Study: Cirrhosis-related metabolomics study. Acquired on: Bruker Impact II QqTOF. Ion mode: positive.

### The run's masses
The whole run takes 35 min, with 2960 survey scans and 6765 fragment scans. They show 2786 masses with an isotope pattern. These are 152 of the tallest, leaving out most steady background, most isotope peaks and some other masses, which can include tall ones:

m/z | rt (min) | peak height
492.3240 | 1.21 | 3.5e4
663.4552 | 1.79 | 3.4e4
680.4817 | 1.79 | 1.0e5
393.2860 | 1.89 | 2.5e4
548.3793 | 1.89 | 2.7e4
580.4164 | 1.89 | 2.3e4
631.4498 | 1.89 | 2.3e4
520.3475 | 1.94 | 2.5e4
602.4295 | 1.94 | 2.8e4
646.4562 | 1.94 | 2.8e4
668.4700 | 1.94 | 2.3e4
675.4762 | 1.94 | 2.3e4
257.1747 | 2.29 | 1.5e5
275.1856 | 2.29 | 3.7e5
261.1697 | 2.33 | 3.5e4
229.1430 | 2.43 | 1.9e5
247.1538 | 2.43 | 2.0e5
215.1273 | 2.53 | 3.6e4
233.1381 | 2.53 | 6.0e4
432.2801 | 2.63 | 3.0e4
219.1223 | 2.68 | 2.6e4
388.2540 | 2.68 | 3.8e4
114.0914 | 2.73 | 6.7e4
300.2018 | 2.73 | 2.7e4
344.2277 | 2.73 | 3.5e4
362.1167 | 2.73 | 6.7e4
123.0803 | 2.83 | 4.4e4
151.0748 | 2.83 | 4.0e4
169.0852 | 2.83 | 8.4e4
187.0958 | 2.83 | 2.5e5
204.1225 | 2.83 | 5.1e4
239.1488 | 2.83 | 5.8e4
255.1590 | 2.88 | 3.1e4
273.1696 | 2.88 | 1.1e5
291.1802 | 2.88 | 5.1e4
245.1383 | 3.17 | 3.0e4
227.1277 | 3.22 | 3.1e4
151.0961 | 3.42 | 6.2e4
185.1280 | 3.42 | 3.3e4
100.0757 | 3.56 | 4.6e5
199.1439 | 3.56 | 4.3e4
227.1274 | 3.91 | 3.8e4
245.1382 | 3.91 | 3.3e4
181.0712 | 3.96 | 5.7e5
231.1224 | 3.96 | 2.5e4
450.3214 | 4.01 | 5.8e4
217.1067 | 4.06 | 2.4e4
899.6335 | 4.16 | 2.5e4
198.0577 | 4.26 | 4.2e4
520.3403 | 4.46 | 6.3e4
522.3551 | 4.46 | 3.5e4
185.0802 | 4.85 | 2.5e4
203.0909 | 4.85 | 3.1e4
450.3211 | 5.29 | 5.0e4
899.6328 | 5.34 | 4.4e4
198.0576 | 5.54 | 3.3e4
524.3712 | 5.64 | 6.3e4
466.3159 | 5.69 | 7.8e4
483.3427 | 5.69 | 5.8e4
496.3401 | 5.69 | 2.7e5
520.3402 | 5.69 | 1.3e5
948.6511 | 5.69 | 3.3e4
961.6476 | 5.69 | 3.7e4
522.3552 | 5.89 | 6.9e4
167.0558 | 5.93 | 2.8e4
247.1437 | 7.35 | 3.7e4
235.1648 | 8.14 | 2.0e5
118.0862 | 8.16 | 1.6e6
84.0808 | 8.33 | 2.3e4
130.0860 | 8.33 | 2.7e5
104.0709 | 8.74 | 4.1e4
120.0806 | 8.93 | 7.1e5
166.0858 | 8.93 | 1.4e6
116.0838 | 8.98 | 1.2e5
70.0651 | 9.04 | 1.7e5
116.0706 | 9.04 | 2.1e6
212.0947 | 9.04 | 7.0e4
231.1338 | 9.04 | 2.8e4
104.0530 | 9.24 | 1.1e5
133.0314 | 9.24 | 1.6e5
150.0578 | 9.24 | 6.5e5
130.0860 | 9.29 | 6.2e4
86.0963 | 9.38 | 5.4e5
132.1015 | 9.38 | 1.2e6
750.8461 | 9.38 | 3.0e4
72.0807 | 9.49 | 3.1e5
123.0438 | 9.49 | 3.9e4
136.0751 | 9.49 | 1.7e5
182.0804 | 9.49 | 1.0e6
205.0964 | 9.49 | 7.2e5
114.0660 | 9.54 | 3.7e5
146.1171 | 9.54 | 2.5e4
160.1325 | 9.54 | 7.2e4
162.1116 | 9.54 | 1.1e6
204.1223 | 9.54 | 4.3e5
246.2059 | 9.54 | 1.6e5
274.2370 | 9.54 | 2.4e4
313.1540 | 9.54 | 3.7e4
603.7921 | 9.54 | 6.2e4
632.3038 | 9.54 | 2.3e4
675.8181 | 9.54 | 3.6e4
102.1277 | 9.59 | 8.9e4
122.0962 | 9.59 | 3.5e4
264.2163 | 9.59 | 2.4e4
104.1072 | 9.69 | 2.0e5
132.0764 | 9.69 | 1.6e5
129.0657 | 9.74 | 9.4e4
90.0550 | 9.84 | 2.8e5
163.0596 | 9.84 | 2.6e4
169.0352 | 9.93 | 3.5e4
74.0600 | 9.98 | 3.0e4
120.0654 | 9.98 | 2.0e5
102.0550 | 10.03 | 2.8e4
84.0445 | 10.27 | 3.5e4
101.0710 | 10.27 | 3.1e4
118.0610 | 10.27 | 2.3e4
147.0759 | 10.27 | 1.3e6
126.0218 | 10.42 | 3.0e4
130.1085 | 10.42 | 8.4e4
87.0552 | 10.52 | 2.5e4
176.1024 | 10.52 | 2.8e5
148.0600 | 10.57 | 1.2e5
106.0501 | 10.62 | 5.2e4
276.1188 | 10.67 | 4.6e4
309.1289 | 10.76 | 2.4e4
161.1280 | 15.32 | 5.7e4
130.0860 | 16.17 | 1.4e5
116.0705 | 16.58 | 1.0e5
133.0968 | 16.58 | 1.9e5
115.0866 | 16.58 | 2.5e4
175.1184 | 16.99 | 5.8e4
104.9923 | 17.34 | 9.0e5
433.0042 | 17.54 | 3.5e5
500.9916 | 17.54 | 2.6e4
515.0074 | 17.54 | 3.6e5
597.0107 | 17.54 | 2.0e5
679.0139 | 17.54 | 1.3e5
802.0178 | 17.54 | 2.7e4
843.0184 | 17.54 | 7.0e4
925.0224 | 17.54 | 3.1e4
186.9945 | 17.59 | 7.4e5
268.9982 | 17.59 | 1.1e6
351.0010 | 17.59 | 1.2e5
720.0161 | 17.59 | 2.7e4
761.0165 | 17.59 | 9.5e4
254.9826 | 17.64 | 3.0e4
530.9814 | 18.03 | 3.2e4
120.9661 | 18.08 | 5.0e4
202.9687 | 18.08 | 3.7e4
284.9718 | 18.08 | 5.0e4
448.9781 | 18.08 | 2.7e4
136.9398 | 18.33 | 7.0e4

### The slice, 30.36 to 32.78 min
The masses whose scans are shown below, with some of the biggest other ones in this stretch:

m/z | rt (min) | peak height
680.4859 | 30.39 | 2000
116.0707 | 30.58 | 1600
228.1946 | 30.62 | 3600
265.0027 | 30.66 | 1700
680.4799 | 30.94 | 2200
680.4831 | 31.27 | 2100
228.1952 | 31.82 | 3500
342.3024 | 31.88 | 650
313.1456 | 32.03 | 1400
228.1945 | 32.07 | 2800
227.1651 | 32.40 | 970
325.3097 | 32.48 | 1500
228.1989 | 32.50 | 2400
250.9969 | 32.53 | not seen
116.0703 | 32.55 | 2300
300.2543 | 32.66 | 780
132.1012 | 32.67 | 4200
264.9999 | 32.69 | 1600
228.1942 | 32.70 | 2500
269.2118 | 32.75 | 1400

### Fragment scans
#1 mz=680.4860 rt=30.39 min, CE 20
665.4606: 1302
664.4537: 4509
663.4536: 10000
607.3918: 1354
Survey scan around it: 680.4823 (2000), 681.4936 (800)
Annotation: Tentative composition C42H67NO4P+.
Peak formulas, by exact mass:
  664.4537 C41H63NO4P+ (loss of CH4)
  663.4536 C42H64O4P+ (loss of NH3)
  607.3918 C38H56O4P+ (loss of C4H11N)

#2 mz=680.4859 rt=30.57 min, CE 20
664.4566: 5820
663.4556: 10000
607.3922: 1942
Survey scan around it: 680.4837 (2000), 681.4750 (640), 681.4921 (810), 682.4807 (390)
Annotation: Tentative composition C42H67NO4P+.
Peak formulas, by exact mass:
  664.4566 C41H63NO4P+ (loss of CH4)
  663.4556 C42H64O4P+ (loss of NH3)
  607.3922 C38H56O4P+ (loss of C4H11N)

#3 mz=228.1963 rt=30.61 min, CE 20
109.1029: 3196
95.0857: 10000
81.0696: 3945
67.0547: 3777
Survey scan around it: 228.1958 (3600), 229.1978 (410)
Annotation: The ion is C13H26NO2+. This scan alone may not settle the call.
Peak formulas, by exact mass:
  109.1029 C8H13+
  95.0857 C7H11+
  81.0696 C6H9+
  67.0547 C5H7+

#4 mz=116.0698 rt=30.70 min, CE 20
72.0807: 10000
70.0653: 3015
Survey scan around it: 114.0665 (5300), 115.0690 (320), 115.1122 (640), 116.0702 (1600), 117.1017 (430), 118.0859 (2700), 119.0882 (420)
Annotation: Ion C5H10NO2+, likely [M+H]+ of C5H9NO2; structure open.
Candidates for C5H9NO2 [M+H]+, with the chance of each:
  Proline, O=C(O)C1CCCN1: 0.14
  3,5-dimethyl-1,3-oxazolidin-2-one, CC1CN(C)C(=O)O1: 0.05
  not listed: 0.81
Peak formulas, by exact mass:
  72.0807 C4H10N+ (loss of CO2)
  70.0653 C4H8N+ (loss of CH2O2)

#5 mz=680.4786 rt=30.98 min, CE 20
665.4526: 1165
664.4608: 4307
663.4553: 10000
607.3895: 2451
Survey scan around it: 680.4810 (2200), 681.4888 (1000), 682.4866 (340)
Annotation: Tentative composition C42H67NO4P+. The call may need more than this one scan.
Candidates for C42H63O4P [M+NH4]+, with the chance of each:
  Tris(2,4-di-tert-butylphenyl)phosphate, CC(C)(C)c1ccc(OP(=O)(Oc2ccc(C(C)(C)C)cc2C(C)(C)C)Oc2ccc(C(C)(C)C)cc2C(C)(C)C)c(C(C)(C)C)c1: 0.34
  not listed: 0.66
Peak formulas, by exact mass:
  663.4553 C42H64O4P+ (loss of NH3)
  607.3895 C38H56O4P+ (loss of C4H11N)

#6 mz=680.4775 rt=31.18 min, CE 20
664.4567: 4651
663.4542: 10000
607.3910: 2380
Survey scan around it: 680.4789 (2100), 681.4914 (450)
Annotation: Tentative composition C42H67NO4P+. The call may need more than this one scan.
Peak formulas, by exact mass:
  663.4542 C42H64O4P+ (loss of NH3)
  607.3910 C38H56O4P+ (loss of C4H11N)

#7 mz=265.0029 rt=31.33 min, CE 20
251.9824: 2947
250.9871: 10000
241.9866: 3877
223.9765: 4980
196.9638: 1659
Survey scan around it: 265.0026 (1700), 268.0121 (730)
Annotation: Reads as inorganic or metal-containing ion.

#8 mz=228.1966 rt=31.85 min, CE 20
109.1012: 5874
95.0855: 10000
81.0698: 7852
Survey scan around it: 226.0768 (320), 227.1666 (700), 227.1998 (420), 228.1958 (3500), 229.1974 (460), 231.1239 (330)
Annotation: Tentative composition C13H26NO2+.
Peak formulas, by exact mass:
  109.1012 C8H13+
  95.0855 C7H11+
  81.0698 C6H9+

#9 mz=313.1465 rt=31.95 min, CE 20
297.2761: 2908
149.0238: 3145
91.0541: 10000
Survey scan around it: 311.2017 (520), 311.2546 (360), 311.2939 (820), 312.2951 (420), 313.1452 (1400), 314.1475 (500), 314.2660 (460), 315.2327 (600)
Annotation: [M+H]+ of C19H20O4; probably Benzyl butyl phthalate, CCCCOC(=O)c1ccccc1C(=O)OCc1ccccc1 or a near isomer. Class: Benzene and substituted derivatives. This scan alone may not settle the call.
Peak formulas, by exact mass:
  149.0238 C8H5O3+
  91.0541 C7H7+

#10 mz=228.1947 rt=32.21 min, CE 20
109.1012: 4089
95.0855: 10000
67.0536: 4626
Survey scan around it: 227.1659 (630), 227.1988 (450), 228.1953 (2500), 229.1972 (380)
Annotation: The ion is C13H26NO2+.
Peak formulas, by exact mass:
  109.1012 C8H13+
  95.0855 C7H11+
  67.0536 C5H7+

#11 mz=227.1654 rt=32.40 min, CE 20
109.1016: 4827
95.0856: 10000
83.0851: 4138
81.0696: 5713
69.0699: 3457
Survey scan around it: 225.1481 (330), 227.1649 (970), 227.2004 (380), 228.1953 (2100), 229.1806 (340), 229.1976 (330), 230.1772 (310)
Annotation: The ion is C13H23O3+.
Peak formulas, by exact mass:
  109.1016 C8H13+
  95.0856 C7H11+
  83.0851 C6H11+
  81.0696 C6H9+
  69.0699 C5H9+

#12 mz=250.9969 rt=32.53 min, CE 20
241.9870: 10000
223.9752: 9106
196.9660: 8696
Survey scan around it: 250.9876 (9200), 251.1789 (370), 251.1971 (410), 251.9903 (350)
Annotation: Reads as inorganic or metal-containing ion. This scan alone may not settle the call.

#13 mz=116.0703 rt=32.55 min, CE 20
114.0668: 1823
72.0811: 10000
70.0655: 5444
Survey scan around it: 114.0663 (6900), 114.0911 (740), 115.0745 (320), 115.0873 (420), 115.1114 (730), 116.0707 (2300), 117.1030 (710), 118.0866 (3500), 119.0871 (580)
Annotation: Ion C5H10NO2+, likely [M+H]+ of C5H9NO2; structure open.
Candidates for C5H9NO2 [M+H]+, with the chance of each:
  Proline, O=C(O)C1CCCN1: 0.15
  3,5-dimethyl-1,3-oxazolidin-2-one, CC1CN(C)C(=O)O1: 0.05
  not listed: 0.80
Peak formulas, by exact mass:
  72.0811 C4H10N+ (loss of CO2)
  70.0655 C4H8N+ (loss of CH2O2)

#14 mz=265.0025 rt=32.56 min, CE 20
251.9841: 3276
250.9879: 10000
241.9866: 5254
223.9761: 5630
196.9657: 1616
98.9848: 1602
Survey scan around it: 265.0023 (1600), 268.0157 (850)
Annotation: Reads as inorganic or metal-containing ion.

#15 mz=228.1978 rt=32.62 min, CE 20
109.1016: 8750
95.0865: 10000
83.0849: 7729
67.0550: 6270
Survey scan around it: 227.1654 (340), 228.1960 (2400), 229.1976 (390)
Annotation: The ion is C13H26NO2+. This scan alone may not settle the call.
Peak formulas, by exact mass:
  109.1016 C8H13+
  95.0865 C7H11+
  83.0849 C6H11+
  67.0550 C5H7+

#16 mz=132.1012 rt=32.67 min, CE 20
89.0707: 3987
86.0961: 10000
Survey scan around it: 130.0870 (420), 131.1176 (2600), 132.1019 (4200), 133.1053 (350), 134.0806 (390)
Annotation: Ion C6H14NO2+, likely [M+H]+ of C6H13NO2; structure open. Class: Carboxylic acids and derivatives.
Candidates for C6H13NO2 [M+H]+, with the chance of each:
  Leucine, CC(C)CC(N)C(=O)O: 0.13
  Isoleucine, CCC(C)C(N)C(=O)O: 0.07
  not listed: 0.80
Peak formulas, by exact mass:
  86.0961 C5H12N+ (loss of CH2O2)

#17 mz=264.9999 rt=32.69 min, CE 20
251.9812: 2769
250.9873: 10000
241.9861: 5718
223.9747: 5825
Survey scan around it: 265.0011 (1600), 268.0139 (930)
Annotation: Reads as inorganic or metal-containing ion.

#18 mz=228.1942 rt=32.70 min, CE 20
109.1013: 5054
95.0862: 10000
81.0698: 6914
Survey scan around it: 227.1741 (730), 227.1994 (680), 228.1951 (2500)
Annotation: The ion is C13H26NO2+.
Peak formulas, by exact mass:
  109.1013 C8H13+
  95.0862 C7H11+
  81.0698 C6H9+

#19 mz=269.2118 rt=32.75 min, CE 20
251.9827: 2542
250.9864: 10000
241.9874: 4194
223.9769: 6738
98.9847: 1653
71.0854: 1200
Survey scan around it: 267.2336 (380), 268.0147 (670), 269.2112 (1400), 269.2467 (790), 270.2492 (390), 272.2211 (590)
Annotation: Reads as inorganic or metal-containing ion.

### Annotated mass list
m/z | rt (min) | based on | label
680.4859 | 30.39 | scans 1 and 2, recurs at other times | tentatively C42H67NO4P+ (perhaps background, or a peak's tail)
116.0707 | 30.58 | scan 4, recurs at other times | probably C5H9NO2 [M+H]+ (perhaps background, or a peak's tail)
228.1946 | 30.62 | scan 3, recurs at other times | probably C13H26NO2+ (perhaps background, or a peak's tail)
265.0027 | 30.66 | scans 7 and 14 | probably an inorganic or metal-containing ion
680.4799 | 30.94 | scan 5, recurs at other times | tentatively C42H67NO4P+ (perhaps background, or a peak's tail)
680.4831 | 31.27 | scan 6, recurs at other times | tentatively C42H67NO4P+ (perhaps background, or a peak's tail)
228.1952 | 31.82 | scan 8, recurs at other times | tentatively C13H26NO2+ (perhaps background, or a peak's tail)
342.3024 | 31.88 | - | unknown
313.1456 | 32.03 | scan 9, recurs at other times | likely Benzyl butyl phthalate or an isomer, C19H20O4 [M+H]+, usually a lab contaminant (perhaps background, or a peak's tail)
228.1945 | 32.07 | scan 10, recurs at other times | C13H26NO2+ (perhaps background, or a peak's tail)
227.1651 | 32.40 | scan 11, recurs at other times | C13H23O3+ (perhaps background, or a peak's tail)
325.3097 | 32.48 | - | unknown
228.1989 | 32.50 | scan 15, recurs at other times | probably C13H26NO2+ (perhaps background, or a peak's tail)
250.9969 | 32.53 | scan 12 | probably an inorganic or metal-containing ion (not in the survey scan, so doubtful)
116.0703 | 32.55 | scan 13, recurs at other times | probably C5H9NO2 [M+H]+ (perhaps background, or a peak's tail)
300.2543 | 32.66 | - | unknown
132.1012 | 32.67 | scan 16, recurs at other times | probably C6H13NO2 [M+H]+ (perhaps background, or a peak's tail)
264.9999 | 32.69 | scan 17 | probably an inorganic or metal-containing ion
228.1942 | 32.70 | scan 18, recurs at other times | C13H26NO2+ (perhaps background, or a peak's tail)
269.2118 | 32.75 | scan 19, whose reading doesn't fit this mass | unknown